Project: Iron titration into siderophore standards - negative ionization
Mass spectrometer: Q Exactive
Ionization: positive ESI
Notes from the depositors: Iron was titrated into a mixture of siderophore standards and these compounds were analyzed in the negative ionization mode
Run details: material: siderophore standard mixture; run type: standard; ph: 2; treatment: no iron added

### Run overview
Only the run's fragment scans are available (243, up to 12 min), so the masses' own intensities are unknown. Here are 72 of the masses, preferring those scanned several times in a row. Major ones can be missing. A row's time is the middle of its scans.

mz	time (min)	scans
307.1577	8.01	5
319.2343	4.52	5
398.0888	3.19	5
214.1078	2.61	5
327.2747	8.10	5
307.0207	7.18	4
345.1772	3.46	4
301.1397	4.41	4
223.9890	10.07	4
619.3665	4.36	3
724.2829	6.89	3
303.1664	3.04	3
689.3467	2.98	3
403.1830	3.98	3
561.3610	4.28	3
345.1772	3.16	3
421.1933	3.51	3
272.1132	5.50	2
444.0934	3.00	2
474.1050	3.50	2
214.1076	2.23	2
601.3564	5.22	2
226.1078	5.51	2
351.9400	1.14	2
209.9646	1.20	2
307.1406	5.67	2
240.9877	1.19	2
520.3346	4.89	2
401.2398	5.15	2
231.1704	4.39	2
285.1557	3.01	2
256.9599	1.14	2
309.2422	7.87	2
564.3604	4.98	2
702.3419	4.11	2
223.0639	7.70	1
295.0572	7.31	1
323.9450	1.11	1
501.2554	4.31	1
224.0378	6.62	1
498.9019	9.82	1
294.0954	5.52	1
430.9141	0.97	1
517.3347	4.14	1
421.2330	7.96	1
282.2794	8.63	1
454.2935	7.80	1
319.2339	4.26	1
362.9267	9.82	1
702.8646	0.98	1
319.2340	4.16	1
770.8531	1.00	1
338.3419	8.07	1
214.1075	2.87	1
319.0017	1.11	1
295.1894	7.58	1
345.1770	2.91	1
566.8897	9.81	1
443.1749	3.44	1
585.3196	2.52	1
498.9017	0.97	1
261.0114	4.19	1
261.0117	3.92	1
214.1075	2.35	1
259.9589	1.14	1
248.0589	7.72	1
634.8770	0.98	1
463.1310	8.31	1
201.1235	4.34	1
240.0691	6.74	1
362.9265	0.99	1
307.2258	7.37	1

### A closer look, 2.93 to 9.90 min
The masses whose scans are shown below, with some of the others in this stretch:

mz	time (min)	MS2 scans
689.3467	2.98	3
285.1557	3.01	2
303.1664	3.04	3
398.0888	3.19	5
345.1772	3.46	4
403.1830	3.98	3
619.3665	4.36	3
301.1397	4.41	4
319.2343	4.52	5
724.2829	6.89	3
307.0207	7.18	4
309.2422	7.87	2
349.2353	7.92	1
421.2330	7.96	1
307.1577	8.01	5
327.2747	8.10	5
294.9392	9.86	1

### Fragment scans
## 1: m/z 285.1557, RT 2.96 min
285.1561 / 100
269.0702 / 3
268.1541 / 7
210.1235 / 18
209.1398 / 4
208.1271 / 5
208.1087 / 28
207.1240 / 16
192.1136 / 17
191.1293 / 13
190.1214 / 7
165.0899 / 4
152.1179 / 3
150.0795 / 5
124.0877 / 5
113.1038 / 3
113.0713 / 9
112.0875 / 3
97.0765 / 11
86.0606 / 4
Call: Tentative composition C12H21N4O4+.
Peaks: m/z 285.1561 C12H21N4O4+ precursor | m/z 268.1541 C12H20N4O3+• | m/z 210.1235 C10H16N3O2+ | m/z 209.1398 C10H17N4O+ | m/z 208.1087 C10H14N3O2+ | m/z 207.1240 C10H15N4O+ | m/z 192.1136 C10H14N3O+ | m/z 191.1293 C10H15N4+ | m/z 190.1214 C10H14N4+• | m/z 165.0899 C8H11N3O+• | m/z 152.1179 C8H14N3+ | m/z 150.0795 C8H10N2O+• | m/z 124.0877 C6H10N3+ | m/z 113.0713 C5H9N2O+ | m/z 112.0875 C5H10N3+ | m/z 97.0765 C5H9N2+ | m/z 86.0606 C4H8NO+

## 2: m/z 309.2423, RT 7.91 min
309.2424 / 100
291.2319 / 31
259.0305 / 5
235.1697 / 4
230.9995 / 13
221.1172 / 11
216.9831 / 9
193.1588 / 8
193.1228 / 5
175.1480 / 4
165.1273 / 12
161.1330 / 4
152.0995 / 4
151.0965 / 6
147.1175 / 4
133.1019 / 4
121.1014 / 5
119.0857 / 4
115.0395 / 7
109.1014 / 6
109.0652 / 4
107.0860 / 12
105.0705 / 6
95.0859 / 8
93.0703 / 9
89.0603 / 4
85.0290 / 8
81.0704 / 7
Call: The ion is C19H33O3+. This scan alone may not settle the call.
Peaks: m/z 309.2424 C19H33O3+ precursor | m/z 291.2319 C19H31O2+ | m/z 235.1697 C15H23O2+ | m/z 193.1588 C13H21O+ | m/z 193.1228 C12H17O2+ | m/z 175.1480 C13H19+ | m/z 165.1273 C11H17O+ | m/z 161.1330 C12H17+ | m/z 147.1175 C11H15+ | m/z 133.1019 C10H13+ | m/z 121.1014 C9H13+ | m/z 119.0857 C9H11+ | m/z 115.0395 C5H7O3+ | m/z 109.1014 C8H13+ | m/z 109.0652 C7H9O+ | m/z 107.0860 C8H11+ | m/z 105.0705 C8H9+ | m/z 95.0859 C7H11+ | m/z 93.0703 C7H9+ | m/z 85.0290 C4H5O2+ | m/z 81.0704 C6H9+

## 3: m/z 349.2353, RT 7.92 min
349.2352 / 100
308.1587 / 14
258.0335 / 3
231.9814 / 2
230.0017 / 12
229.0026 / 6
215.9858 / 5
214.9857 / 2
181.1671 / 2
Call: Tentative composition C19H34NaO4+. This ion alone may not settle the call.

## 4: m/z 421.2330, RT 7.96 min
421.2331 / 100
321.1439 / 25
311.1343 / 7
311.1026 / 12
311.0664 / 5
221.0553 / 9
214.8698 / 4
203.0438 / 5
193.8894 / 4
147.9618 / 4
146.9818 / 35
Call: [M+Na]+ of C18H39O7P; best candidate, uncertain: Tri(butoxyethyl)phosphate, CCCCOCCOP(=O)(OCCOCCCC)OCCOCCCC. Class: Organic phosphoric acids and derivatives.
Peaks: m/z 421.2331 C18H39NaO7P+ precursor | m/z 321.1439 C12H27NaO6P+ | m/z 221.0553 C6H15NaO5P+ | m/z 203.0438 C6H13NaO4P+ | m/z 146.9818 C2H5NaO4P+
Structure candidates for C18H39O7P [M+Na]+, most likely first: Tri(butoxyethyl)phosphate, CCCCOCCOP(=O)(OCCOCCCC)OCCOCCCC: 68% | none of these: 32%

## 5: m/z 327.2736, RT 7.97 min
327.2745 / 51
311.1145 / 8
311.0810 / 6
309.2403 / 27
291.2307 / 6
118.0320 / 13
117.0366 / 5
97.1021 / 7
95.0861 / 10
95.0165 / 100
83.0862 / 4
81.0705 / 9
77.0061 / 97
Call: Low-mass fragments fit 97.1021 C7H13+, 95.0861 C7H11+, 81.0705 C6H9+.

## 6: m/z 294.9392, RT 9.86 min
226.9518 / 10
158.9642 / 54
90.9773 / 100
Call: Reads as salt cluster ion.

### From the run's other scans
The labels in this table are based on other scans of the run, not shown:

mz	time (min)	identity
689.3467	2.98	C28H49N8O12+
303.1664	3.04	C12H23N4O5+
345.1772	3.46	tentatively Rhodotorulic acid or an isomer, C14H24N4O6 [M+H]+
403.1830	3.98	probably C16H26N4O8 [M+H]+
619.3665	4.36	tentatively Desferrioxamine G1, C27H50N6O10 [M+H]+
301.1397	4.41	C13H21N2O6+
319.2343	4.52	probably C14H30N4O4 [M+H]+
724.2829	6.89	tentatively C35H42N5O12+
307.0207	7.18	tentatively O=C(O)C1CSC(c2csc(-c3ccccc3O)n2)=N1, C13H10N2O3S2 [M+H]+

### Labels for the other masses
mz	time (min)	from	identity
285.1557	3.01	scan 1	tentatively C12H21N4O4+
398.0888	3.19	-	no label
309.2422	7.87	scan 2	probably C19H33O3+
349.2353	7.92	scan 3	tentatively C19H34NaO4+
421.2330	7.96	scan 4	tentatively Tri(butoxyethyl)phosphate, C18H39O7P [M+Na]+, usually a lab contaminant
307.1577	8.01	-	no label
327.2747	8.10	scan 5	no label
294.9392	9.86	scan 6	probably a salt cluster ion